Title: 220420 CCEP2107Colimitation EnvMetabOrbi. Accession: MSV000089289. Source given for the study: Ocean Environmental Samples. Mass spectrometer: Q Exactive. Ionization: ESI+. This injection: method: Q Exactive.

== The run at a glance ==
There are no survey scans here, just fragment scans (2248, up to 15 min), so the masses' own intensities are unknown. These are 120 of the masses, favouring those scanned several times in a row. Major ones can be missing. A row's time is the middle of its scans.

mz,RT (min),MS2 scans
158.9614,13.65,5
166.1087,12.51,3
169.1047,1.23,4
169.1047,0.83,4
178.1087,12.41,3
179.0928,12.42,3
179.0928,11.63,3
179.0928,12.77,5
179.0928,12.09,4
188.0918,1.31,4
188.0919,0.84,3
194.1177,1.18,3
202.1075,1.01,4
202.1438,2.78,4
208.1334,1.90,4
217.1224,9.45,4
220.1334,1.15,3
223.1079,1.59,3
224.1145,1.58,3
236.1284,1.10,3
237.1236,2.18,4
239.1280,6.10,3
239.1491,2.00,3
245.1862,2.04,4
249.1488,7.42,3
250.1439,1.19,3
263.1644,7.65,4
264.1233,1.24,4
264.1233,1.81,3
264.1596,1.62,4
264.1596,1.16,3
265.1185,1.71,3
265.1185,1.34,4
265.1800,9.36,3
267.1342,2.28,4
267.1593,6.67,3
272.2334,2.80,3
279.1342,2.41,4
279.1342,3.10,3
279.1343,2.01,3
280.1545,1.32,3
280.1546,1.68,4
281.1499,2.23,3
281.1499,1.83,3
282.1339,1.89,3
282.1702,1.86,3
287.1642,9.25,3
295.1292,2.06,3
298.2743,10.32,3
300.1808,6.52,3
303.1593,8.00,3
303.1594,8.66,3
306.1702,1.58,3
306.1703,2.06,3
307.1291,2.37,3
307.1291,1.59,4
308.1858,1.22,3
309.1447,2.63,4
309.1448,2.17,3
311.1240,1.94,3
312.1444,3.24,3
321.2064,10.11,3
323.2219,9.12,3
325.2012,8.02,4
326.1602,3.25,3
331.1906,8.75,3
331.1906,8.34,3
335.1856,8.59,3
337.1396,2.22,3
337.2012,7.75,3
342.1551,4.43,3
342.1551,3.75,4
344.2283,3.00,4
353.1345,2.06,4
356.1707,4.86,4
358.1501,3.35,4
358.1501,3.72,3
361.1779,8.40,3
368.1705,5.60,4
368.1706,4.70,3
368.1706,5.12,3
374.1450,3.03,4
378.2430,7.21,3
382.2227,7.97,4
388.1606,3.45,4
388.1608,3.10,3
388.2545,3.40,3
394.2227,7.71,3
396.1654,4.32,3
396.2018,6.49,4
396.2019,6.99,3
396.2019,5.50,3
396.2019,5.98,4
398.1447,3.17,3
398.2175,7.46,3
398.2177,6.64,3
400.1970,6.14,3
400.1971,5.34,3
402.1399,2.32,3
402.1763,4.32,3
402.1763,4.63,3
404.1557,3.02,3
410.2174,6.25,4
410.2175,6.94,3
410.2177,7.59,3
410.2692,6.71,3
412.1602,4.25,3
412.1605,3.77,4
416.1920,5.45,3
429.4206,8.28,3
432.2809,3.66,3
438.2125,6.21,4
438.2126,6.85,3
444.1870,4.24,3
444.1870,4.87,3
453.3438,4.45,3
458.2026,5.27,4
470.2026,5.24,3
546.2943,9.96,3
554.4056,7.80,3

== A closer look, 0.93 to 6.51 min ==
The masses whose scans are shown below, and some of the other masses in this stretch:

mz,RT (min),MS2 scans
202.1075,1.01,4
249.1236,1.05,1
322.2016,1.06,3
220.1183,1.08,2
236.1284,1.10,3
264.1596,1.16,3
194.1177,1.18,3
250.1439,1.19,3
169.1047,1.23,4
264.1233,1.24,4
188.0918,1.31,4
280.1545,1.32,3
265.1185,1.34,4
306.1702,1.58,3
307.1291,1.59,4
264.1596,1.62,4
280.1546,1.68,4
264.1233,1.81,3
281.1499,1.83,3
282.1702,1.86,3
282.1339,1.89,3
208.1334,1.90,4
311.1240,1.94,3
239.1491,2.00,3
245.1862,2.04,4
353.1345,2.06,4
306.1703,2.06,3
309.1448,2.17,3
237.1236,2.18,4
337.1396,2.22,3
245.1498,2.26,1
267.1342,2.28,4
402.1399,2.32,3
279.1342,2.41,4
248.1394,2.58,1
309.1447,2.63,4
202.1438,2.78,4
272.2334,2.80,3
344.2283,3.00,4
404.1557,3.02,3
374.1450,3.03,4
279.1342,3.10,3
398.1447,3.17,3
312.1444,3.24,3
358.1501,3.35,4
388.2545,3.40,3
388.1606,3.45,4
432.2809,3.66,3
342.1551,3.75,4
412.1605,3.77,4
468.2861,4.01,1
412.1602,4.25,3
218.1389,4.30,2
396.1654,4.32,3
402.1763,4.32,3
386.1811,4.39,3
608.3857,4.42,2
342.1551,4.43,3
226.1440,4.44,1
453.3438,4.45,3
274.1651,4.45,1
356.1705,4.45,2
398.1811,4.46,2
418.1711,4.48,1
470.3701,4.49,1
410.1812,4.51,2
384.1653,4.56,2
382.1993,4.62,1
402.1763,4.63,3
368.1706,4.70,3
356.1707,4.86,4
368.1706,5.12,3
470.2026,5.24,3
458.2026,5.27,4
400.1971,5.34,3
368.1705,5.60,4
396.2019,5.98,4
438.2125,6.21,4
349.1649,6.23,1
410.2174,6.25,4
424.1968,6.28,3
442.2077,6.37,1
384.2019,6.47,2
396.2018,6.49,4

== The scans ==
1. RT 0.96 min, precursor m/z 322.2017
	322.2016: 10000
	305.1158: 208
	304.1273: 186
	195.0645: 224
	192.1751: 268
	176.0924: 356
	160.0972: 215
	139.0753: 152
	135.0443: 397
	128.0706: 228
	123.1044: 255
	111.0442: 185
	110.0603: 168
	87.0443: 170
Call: Tentative composition C18H28NO4+. Estimated probability 0.82.
Annotated peaks:
  322.2016 precursor
  195.0645 C10H11O4+
  192.1751 C13H22N+
  176.0924 C7H14NO4+
  160.0972 C7H14NO3+
  139.0753 C8H11O2+
  135.0443 C8H7O2+
  128.0706 C6H10NO2+
  111.0442 C6H7O2+
  110.0603 C6H8NO+
  87.0443 C4H7O2+

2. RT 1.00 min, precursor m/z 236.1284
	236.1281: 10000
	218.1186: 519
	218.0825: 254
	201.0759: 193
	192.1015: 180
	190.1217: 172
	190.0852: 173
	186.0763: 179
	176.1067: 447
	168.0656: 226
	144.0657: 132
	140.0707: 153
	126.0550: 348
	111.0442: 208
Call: The ion is C13H18NO3+. Estimated probability 1.00.
Annotated peaks:
  236.1281 precursor
  218.1186 C13H16NO2+ (H2O lost)
  192.1015 C11H14NO2+ (C2H4O lost)
  176.1067 C11H14NO+ (C2H4O2 lost)
  168.0656 C8H10NO3+ (C5H8 lost)
  144.0657 C6H10NO3+ (C7H8 lost)
  140.0707 C7H10NO2+ (C6H8O lost)
  126.0550 C6H8NO2+
  111.0442 C6H7O2+

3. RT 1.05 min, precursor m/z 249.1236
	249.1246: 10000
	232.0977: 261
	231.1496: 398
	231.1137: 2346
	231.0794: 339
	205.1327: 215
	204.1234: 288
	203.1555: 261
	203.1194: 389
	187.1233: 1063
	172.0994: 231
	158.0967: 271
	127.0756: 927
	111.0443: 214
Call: C13H17N2O3+; most likely C13H16N2O3 as [M+H]+. No structure assigned. Estimated probability 0.82.
Annotated peaks:
  249.1246 precursor
  232.0977 C13H14NO3+ (NH3 lost)
  231.1137 C13H15N2O2+ (H2O lost)
  187.1233 C12H15N2+ (CH2O3 lost)
  158.0967 C11H12N+ (C2H5NO3 lost)
  127.0756 C7H11O2+
  111.0443 C6H7O2+

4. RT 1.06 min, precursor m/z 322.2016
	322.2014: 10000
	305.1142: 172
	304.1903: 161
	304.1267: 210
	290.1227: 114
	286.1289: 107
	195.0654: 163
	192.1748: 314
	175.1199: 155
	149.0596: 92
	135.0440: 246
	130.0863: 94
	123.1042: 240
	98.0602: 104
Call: The ion is C18H28NO4+. Estimated probability 0.91.
Annotated peaks:
  322.2014 precursor
  304.1903 C18H26NO3+ (H2O lost)
  195.0654 C10H11O4+
  192.1748 C13H22N+
  149.0596 C9H9O2+
  135.0440 C8H7O2+
  130.0863 C6H12NO2+
  98.0602 C5H8NO+

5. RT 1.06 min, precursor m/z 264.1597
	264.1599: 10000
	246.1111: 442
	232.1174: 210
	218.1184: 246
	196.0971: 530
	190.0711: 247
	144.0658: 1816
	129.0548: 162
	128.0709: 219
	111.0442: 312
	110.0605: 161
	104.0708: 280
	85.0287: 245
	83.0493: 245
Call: The ion is C15H22NO3+. Estimated probability 0.95.
Annotated peaks:
  264.1599 precursor
  218.1184 C13H16NO2+ (C2H6O lost)
  196.0971 C10H14NO3+ (C5H8 lost)
  144.0658 C6H10NO3+
  129.0548 C6H9O3+
  128.0709 C6H10NO2+
  111.0442 C6H7O2+
  110.0605 C6H8NO+
  104.0708 C4H10NO2+
  85.0287 C4H5O2+
  83.0493 C5H7O+

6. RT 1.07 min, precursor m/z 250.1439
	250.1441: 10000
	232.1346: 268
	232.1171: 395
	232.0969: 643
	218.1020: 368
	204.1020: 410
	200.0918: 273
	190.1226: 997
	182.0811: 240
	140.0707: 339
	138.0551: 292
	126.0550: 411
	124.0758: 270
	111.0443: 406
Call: The ion is C14H20NO3+. Estimated probability 0.99.
Annotated peaks:
  250.1441 precursor
  204.1020 C12H14NO2+ (C2H6O lost)
  190.1226 C12H16NO+ (C2H4O2 lost)
  182.0811 C9H12NO3+ (C5H8 lost)
  140.0707 C7H10NO2+
  138.0551 C7H8NO2+
  126.0550 C6H8NO2+
  124.0758 C7H10NO+
  111.0443 C6H7O2+

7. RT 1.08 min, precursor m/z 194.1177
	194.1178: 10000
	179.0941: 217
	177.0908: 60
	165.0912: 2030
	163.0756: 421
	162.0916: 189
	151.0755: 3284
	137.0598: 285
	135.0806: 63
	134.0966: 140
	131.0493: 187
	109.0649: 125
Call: The ion is C11H16NO2+. Estimated probability 1.00.
Annotated peaks:
  194.1178 precursor
  165.0912 C10H13O2+ (CH3N lost)
  163.0756 C10H11O2+ (CH5N lost)
  162.0916 C10H12NO+ (CH4O lost)
  151.0755 C9H11O2+ (C2H5N lost)
  137.0598 C8H9O2+ (C3H7N lost)
  134.0966 C9H12N+ (C2H4O2 lost)
  131.0493 C9H7O+

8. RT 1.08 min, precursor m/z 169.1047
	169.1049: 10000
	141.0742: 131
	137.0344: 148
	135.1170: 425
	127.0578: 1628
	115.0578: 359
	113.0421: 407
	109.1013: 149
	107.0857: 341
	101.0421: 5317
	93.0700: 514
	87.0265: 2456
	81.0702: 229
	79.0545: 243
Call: The ion is C10H17S+. Estimated probability 1.00.
Annotated peaks:
  169.1049 precursor
  135.1170 C10H15+ (H2S lost)
  127.0578 C7H11S+ (C3H6 lost)
  115.0578 C6H11S+ (C4H6 lost)
  113.0421 C6H9S+ (C4H8 lost)
  107.0857 C8H11+ (C2H6S lost)
  101.0421 C5H9S+ (C5H8 lost)
  93.0700 C7H9+ (C3H8S lost)
  87.0265 C4H7S+ (C6H10 lost)
  81.0702 C6H9+ (C4H8S lost)
  79.0545 C6H7+ (C4H10S lost)

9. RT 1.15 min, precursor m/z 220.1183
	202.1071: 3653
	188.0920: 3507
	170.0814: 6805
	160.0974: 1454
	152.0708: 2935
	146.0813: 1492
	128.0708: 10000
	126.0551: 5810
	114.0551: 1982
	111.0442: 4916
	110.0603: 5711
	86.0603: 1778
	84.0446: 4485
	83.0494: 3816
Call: C9H18NO5+; most likely C9H17NO5 as [M+H]+. No structure assigned. Estimated probability 0.99.
Annotated peaks:
  202.1071 C9H16NO4+ (H2O lost)
  188.0920 C8H14NO4+ (CH4O lost)
  170.0814 C8H12NO3+
  160.0974 C7H14NO3+ (C2H4O2 lost)
  152.0708 C8H10NO2+
  146.0813 C6H12NO3+ (C3H6O2 lost)
  128.0708 C6H10NO2+ (C3H8O3 lost)
  126.0551 C6H8NO2+
  114.0551 C5H8NO2+
  111.0442 C6H7O2+
  110.0603 C6H8NO+
  86.0603 C4H8NO+
  84.0446 C4H6NO+
  83.0494 C5H7O+

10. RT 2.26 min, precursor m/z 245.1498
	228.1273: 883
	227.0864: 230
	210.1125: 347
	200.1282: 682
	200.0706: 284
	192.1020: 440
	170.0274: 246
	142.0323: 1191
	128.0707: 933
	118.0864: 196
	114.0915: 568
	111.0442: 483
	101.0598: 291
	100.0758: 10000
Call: C11H21N2O4+; most likely C11H20N2O4 as [M+H]+. No structure assigned. Estimated probability 0.76.
Annotated peaks:
  200.1282 C10H18NO3+ (CH3NO lost)
  192.1020 C11H14NO2+ (2 H2O + NH3 lost)
  128.0707 C6H10NO2+
  114.0915 C6H12NO+
  111.0442 C6H7O2+
  100.0758 C5H10NO+

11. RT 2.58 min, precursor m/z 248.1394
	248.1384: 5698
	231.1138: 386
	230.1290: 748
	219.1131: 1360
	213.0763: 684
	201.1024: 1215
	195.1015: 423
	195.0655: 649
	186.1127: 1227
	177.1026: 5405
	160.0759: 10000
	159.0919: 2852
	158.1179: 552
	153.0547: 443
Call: [M+H]+ of C13H17N3O2; a weak lead is 3-amino-N-[2-(5-hydroxy-1H-indol-3-yl)ethyl]propanamide, NCCC(=O)NCCc1c[nH]c2ccc(O)cc12 or something close to it. Estimated probability 0.51.
Annotated peaks:
  248.1384 precursor
  230.1290 C13H16N3O+ (H2O lost)
  219.1131 C12H15N2O2+ (CH3N lost)
  201.1024 C12H13N2O+ (CH5NO lost)
  177.1026 C10H13N2O+ (C3H5NO lost)
  160.0759 C10H10NO+ (C3H8N2O lost)
  159.0919 C10H11N2+ (C3H7NO2 lost)
Structure candidates for C13H17N3O2 [M+H]+, most likely first:
  3-amino-N-[2-(5-hydroxy-1H-indol-3-yl)ethyl]propanamide, NCCC(=O)NCCc1c[nH]c2ccc(O)cc12: 33%
  other: 67%

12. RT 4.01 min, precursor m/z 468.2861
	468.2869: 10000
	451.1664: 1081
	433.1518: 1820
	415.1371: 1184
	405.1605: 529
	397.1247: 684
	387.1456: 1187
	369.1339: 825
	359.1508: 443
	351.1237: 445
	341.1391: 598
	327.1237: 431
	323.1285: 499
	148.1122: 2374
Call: Fragments with one fitting formula: 148.1122 C10H14N+.

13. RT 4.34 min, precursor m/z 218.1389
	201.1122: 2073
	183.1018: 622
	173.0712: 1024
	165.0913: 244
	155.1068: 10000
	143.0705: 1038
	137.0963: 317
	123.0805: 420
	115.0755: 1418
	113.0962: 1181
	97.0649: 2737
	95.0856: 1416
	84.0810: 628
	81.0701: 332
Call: The ion is C10H20NO4+. Estimated probability 1.00.
Annotated peaks:
  201.1122 C10H17O4+ (NH3 lost)
  183.1018 C10H15O3+ (H2O + NH3 lost)
  155.1068 C9H15O2+ (CH5NO2 lost)
  143.0705 C7H11O3+ (C3H9NO lost)
  123.0805 C8H11O+
  115.0755 C6H11O2+
  113.0962 C7H13O+
  97.0649 C6H9O+
  95.0856 C7H11+

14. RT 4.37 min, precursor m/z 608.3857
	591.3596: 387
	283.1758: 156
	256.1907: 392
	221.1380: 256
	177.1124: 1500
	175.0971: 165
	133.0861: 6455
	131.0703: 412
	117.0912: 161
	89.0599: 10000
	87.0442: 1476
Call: C26H54O14, [M+NH4]+: HO-PEG13-OH or an isomer (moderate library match). OCCOCCOCCOCCOCCOCCOCCOCCOCCOCCOCCOCCOCCO.
Annotated peaks:
  221.1380 C10H21O5+
  177.1124 C8H17O4+
  117.0912 C6H13O2+
  89.0599 C4H9O2+
  87.0442 C4H7O2+

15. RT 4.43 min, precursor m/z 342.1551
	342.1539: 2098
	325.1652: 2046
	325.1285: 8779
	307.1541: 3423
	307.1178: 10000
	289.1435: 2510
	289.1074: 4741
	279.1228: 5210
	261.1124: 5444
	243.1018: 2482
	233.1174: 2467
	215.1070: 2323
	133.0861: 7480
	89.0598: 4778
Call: The ion is C16H24NO7+. Estimated probability 1.00.
Annotated peaks:
  342.1539 precursor
  325.1285 C16H21O7+ (NH3 lost)
  307.1178 C16H19O6+ (H2O + NH3 lost)
  289.1074 C16H17O5+ (2 H2O + NH3 lost)
  279.1228 C15H19O5+ (CH5NO2 lost)
  261.1124 C15H17O4+
  243.1018 C15H15O3+
  233.1174 C14H17O3+
  215.1070 C14H15O2+
  89.0598 C4H9O2+

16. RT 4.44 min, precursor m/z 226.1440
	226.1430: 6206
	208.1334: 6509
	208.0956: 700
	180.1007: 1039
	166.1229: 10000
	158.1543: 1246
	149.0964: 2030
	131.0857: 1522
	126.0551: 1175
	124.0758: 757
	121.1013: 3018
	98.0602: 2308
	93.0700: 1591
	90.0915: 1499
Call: The ion is C12H20NO3+. Estimated probability 0.99.
Annotated peaks:
  226.1430 precursor
  208.1334 C12H18NO2+ (H2O lost)
  166.1229 C10H16NO+ (C2H4O2 lost)
  149.0964 C10H13O+ (C2H7NO2 lost)
  131.0857 C10H11+
  126.0551 C6H8NO2+
  124.0758 C7H10NO+
  121.1013 C9H13+
  98.0602 C5H8NO+
  93.0700 C7H9+
  90.0915 C4H12NO+

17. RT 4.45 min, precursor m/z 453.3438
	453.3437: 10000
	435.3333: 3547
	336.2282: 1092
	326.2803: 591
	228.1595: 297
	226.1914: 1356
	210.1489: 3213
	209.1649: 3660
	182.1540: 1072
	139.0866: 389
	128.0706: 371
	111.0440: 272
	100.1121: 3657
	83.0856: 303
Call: The ion is C24H45N4O4+. Estimated probability 1.00.
Annotated peaks:
  453.3437 precursor
  435.3333 C24H43N4O3+ (H2O lost)
  336.2282 C18H30N3O3+
  326.2803 C18H36N3O2+
  228.1595 C12H22NO3+
  226.1914 C12H24N3O+
  210.1489 C12H20NO2+
  209.1649 C12H21N2O+
  182.1540 C11H20NO+
  139.0866 C7H11N2O+
  128.0706 C6H10NO2+
  111.0440 C6H7O2+
  100.1121 C6H14N+
  83.0856 C6H11+

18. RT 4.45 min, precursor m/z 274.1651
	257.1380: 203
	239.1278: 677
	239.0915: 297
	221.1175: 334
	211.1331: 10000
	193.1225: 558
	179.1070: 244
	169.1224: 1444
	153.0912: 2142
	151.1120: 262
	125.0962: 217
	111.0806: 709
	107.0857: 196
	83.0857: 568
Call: The ion is C13H24NO5+. Estimated probability 1.00.
Annotated peaks:
  239.1278 C13H19O4+ (H2O + NH3 lost)
  211.1331 C12H19O3+ (CH5NO2 lost)
  193.1225 C12H17O2+
  169.1224 C10H17O2+
  153.0912 C9H13O2+
  111.0806 C7H11O+
  83.0857 C6H11+

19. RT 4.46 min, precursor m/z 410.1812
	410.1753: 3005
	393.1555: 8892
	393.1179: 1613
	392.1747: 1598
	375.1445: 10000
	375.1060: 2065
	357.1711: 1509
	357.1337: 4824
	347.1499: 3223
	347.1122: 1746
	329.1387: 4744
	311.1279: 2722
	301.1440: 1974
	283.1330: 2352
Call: C20H28NO8+; most likely C20H24O8 as [M+NH4]+. No structure assigned. Estimated probability 0.96.
Annotated peaks:
  393.1555 C20H25O8+ (NH3 lost)
  375.1445 C20H23O7+ (H2O + NH3 lost)
  357.1337 C20H21O6+ (2 H2O + NH3 lost)
  347.1499 C19H23O6+ (CH5NO2 lost)
  347.1122 C18H19O7+
  329.1387 C19H21O5+
  311.1279 C19H19O4+
  301.1440 C18H21O4+
  283.1330 C18H19O3+

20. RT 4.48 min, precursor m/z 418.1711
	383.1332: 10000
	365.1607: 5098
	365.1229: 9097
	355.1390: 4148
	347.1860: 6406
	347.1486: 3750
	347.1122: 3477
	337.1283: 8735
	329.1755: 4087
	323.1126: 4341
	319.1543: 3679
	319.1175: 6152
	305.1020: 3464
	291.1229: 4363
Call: C18H28NO10+; most likely C18H24O10 as [M+NH4]+. No structure assigned. Estimated probability 0.97.
Annotated peaks:
  383.1332 C18H23O9+ (H2O + NH3 lost)
  365.1229 C18H21O8+ (2 H2O + NH3 lost)
  355.1390 C17H23O8+ (CH5NO2 lost)
  347.1122 C18H19O7+
  337.1283 C17H21O7+
  323.1126 C16H19O7+
  319.1175 C17H19O6+
  305.1020 C16H17O6+
  291.1229 C16H19O5+

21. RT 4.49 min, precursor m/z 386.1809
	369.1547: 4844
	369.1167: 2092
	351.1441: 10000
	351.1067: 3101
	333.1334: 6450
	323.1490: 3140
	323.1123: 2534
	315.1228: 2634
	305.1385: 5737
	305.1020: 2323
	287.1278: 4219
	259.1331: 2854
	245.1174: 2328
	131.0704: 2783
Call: C18H28NO8+; most likely C18H24O8 as [M+NH4]+. No structure assigned. Estimated probability 0.96.
Annotated peaks:
  369.1547 C18H25O8+ (NH3 lost)
  351.1441 C18H23O7+ (H2O + NH3 lost)
  333.1334 C18H21O6+ (2 H2O + NH3 lost)
  323.1490 C17H23O6+ (CH5NO2 lost)
  323.1123 C16H19O7+
  315.1228 C18H19O5+
  305.1385 C17H21O5+
  305.1020 C16H17O6+
  287.1278 C17H19O4+
  259.1331 C16H19O3+
  245.1174 C15H17O3+
  131.0704 C6H11O3+

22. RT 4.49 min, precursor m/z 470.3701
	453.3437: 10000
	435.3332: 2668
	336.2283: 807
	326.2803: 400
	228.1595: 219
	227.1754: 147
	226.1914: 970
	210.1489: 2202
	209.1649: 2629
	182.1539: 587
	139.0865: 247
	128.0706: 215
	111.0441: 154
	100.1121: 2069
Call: Tentatively O=C1CCCCC(=O)NCCCCCCNC(=O)CCCCC(=O)NCCCCCCN1 (C24H44N4O4, [M+NH4]+). Estimated probability 0.68. Likely class: Lactams.
Annotated peaks:
  453.3437 C24H45N4O4+ (NH3 lost)
  435.3332 C24H43N4O3+ (H2O + NH3 lost)
  326.2803 C18H36N3O2+
  226.1914 C12H24N3O+
  210.1489 C12H20NO2+
  209.1649 C12H21N2O+
  182.1539 C11H20NO+
  100.1121 C6H14N+
Structure candidates for C24H44N4O4 [M+NH4]+, most likely first:
  O=C1CCCCC(=O)NCCCCCCNC(=O)CCCCC(=O)NCCCCCCN1: 68%
  other: 32%

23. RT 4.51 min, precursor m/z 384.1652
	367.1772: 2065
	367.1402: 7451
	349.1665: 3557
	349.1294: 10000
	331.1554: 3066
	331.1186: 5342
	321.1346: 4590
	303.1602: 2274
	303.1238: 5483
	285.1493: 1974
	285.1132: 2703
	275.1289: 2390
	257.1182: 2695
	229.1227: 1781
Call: The ion is C18H26NO8+. Estimated probability 1.00.
Annotated peaks:
  367.1402 C18H23O8+ (NH3 lost)
  349.1294 C18H21O7+ (H2O + NH3 lost)
  331.1186 C18H19O6+ (2 H2O + NH3 lost)
  321.1346 C17H21O6+ (CH5NO2 lost)
  303.1238 C17H19O5+
  285.1132 C17H17O4+
  275.1289 C16H19O4+
  257.1182 C16H17O3+
  229.1227 C15H17O2+

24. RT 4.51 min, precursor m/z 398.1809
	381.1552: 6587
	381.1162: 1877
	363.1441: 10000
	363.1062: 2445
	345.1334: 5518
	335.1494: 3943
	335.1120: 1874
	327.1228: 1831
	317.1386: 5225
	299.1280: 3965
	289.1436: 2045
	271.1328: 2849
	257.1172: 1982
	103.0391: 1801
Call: C19H28NO8+; most likely C19H24O8 as [M+NH4]+. No structure assigned. Estimated probability 0.98.
Annotated peaks:
  381.1552 C19H25O8+ (NH3 lost)
  363.1441 C19H23O7+ (H2O + NH3 lost)
  345.1334 C19H21O6+ (2 H2O + NH3 lost)
  335.1494 C18H23O6+ (CH5NO2 lost)
  335.1120 C17H19O7+
  327.1228 C19H19O5+
  317.1386 C18H21O5+
  299.1280 C18H19O4+
  289.1436 C17H21O4+
  271.1328 C17H19O3+
  257.1172 C16H17O3+
  103.0391 C4H7O3+

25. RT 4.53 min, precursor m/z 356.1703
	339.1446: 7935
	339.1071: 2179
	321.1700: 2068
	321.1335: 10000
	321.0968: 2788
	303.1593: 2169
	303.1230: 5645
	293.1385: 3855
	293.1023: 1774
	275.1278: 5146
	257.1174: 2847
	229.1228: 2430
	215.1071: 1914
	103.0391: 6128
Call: The ion is C17H26NO7+. Estimated probability 1.00.
Annotated peaks:
  339.1446 C17H23O7+ (NH3 lost)
  321.1335 C17H21O6+ (H2O + NH3 lost)
  303.1230 C17H19O5+ (2 H2O + NH3 lost)
  293.1385 C16H21O5+ (CH5NO2 lost)
  293.1023 C15H17O6+
  275.1278 C16H19O4+
  257.1174 C16H17O3+
  229.1228 C15H17O2+
  215.1071 C14H15O2+
  103.0391 C4H7O3+

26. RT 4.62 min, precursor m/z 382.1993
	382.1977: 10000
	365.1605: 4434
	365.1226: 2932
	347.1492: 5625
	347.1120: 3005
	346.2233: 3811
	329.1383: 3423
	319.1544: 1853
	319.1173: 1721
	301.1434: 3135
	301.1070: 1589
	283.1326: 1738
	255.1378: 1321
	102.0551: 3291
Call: Likely metal adduct ion. Estimated probability 0.63.

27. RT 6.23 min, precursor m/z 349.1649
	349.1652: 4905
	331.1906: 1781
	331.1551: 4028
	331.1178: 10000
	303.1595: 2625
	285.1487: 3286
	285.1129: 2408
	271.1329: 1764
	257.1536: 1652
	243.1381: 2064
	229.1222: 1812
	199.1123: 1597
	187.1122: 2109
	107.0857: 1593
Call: C19H25O6+; most likely C19H24O6 as [M+H]+. No structure assigned. Estimated probability 0.85.
Annotated peaks:
  349.1652 precursor
  331.1551 C19H23O5+ (H2O lost)
  303.1595 C18H23O4+ (CH2O2 lost)
  285.1487 C18H21O3+ (CH2O2 + H2O lost)
  285.1129 C17H17O4+
  271.1329 C17H19O3+ (C2H6O3 lost)
  257.1536 C17H21O2+ (C2H4O4 lost)
  243.1381 C16H19O2+
  229.1222 C15H17O2+
  199.1123 C14H15O+
  187.1122 C13H15O+
  107.0857 C8H11+

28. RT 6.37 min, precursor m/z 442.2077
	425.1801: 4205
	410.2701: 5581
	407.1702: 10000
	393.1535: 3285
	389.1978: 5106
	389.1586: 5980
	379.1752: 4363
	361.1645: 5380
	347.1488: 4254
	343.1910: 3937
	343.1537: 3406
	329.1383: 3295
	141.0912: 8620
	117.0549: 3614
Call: The ion is C21H32NO9+. This scan alone may not settle the call. Estimated probability 0.98.
Annotated peaks:
  425.1801 C21H29O9+ (NH3 lost)
  407.1702 C21H27O8+ (H2O + NH3 lost)
  379.1752 C20H27O7+ (CH5NO2 lost)
  361.1645 C20H25O6+
  347.1488 C19H23O6+
  343.1537 C20H23O5+
  329.1383 C19H21O5+
  141.0912 C8H13O2+
  117.0549 C5H9O3+

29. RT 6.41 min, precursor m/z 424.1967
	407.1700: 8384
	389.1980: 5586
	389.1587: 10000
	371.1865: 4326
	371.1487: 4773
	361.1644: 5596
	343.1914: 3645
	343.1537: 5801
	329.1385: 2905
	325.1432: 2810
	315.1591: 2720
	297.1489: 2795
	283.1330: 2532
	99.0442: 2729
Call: C21H30NO8+; most likely C21H26O8 as [M+NH4]+. No structure assigned. Estimated probability 0.94.
Annotated peaks:
  407.1700 C21H27O8+ (NH3 lost)
  371.1487 C21H23O6+ (2 H2O + NH3 lost)
  361.1644 C20H25O6+ (CH5NO2 lost)
  343.1537 C20H23O5+
  329.1385 C19H21O5+
  325.1432 C20H21O4+
  315.1591 C19H23O4+
  297.1489 C19H21O3+
  283.1330 C18H19O3+
  99.0442 C5H7O2+

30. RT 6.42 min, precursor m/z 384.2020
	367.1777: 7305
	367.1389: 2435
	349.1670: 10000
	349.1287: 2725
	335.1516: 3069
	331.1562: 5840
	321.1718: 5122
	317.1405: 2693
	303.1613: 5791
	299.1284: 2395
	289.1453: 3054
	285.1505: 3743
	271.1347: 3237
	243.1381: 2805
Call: The ion is C19H30NO7+. This scan alone may not settle the call.

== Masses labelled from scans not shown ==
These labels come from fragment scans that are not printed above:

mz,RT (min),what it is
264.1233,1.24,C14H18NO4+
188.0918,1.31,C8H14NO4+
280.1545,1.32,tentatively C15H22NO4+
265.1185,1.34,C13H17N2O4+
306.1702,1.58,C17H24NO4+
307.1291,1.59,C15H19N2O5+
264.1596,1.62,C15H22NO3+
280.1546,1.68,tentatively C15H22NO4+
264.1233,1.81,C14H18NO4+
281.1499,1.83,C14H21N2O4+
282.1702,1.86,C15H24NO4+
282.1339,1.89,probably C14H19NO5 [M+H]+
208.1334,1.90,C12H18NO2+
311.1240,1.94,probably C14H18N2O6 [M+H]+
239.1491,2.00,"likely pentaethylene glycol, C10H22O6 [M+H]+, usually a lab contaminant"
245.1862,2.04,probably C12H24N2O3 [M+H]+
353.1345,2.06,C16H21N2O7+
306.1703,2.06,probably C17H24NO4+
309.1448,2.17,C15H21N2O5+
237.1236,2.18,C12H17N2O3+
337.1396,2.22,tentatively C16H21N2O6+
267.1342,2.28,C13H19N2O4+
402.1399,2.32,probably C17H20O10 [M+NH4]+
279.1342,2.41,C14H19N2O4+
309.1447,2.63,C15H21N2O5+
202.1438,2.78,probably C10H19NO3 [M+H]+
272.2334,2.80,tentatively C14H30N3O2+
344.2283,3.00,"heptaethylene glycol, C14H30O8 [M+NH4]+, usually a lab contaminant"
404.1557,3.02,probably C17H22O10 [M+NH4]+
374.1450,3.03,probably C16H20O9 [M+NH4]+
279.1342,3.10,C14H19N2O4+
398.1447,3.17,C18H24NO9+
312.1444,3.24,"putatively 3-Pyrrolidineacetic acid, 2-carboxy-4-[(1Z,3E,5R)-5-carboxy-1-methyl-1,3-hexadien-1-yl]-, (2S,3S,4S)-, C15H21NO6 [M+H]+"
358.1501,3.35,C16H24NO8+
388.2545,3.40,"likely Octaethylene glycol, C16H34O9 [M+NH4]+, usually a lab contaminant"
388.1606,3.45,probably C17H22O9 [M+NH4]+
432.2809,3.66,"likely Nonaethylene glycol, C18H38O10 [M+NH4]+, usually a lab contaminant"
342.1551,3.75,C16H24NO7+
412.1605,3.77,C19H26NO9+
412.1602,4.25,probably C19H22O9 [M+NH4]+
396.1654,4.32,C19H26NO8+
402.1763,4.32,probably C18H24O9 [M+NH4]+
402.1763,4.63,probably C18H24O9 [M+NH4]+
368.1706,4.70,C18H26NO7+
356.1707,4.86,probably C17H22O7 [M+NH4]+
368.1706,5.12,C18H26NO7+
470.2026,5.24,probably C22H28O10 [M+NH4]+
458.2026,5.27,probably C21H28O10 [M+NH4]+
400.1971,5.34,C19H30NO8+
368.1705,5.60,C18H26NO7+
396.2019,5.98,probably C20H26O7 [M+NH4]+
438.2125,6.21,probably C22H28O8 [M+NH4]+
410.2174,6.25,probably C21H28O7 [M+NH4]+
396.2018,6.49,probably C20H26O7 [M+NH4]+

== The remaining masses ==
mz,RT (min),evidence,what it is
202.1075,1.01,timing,probably [M+H-H2O]+ of the molecule that gives 220.1183 (C9H17NO5)
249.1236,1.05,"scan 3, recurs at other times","probably C13H16N2O3 [M+H]+ (perhaps background, or a peak's tail)"
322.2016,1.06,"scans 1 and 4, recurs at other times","tentatively C18H28NO4+ (perhaps background, or a peak's tail)"
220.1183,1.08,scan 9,probably C9H17NO5 [M+H]+
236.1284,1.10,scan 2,C13H18NO3+
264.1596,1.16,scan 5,C15H22NO3+
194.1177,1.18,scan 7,C11H16NO2+
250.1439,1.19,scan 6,C14H20NO3+
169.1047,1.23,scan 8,C10H17S+
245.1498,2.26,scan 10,probably C11H20N2O4 [M+H]+
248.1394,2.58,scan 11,"tentatively 3-amino-N-[2-(5-hydroxy-1H-indol-3-yl)ethyl]propanamide or an isomer, C13H17N3O2 [M+H]+"
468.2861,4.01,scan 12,unknown
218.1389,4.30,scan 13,C10H20NO4+
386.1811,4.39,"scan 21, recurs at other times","probably C18H24O8 [M+NH4]+ (perhaps background, or a peak's tail)"
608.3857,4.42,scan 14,"tentatively HO-PEG13-OH or an isomer, C26H54O14 [M+NH4]+, usually a lab contaminant"
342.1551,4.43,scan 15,C16H24NO7+
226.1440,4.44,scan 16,C12H20NO3+
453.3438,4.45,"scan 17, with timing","probably [M+H]+ of the molecule that gives 470.3701 (tentatively O=C1CCCCC(=O)NCCCCCCNC(=O)CCCCC(=O)NCCCCCCN1), usually a lab contaminant"
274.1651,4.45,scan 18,C13H24NO5+
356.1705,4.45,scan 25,C17H26NO7+
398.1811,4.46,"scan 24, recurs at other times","probably C19H24O8 [M+NH4]+ (perhaps background, or a peak's tail)"
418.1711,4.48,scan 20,probably C18H24O10 [M+NH4]+
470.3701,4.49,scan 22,"tentatively O=C1CCCCC(=O)NCCCCCCNC(=O)CCCCC(=O)NCCCCCCN1, C24H44N4O4 [M+NH4]+, usually a lab contaminant"
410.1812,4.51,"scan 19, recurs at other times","probably C20H24O8 [M+NH4]+ (perhaps background, or a peak's tail)"
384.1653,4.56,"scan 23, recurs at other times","C18H26NO8+ (perhaps background, or a peak's tail)"
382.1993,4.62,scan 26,probably a metal adduct ion
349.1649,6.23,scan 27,probably C19H24O6 [M+H]+
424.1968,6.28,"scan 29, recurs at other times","probably C21H26O8 [M+NH4]+ (perhaps background, or a peak's tail)"
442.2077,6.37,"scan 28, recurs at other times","probably C21H32NO9+ (perhaps background, or a peak's tail)"
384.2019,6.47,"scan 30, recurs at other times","probably C19H30NO7+ (perhaps background, or a peak's tail)"

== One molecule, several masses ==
- At 1.08 min, 2 masses probably come from one molecule, C9H17NO5: 220.1183 [M+H]+ and 202.1075 [M+H-H2O]+.
- At 4.49 min, 2 masses probably come from one molecule, tentatively O=C1CCCCC(=O)NCCCCCCNC(=O)CCCCC(=O)NCCCCCCN1 (C24H44N4O4), usually a lab contaminant: 470.3701 [M+NH4]+ and 453.3438 [M+H]+.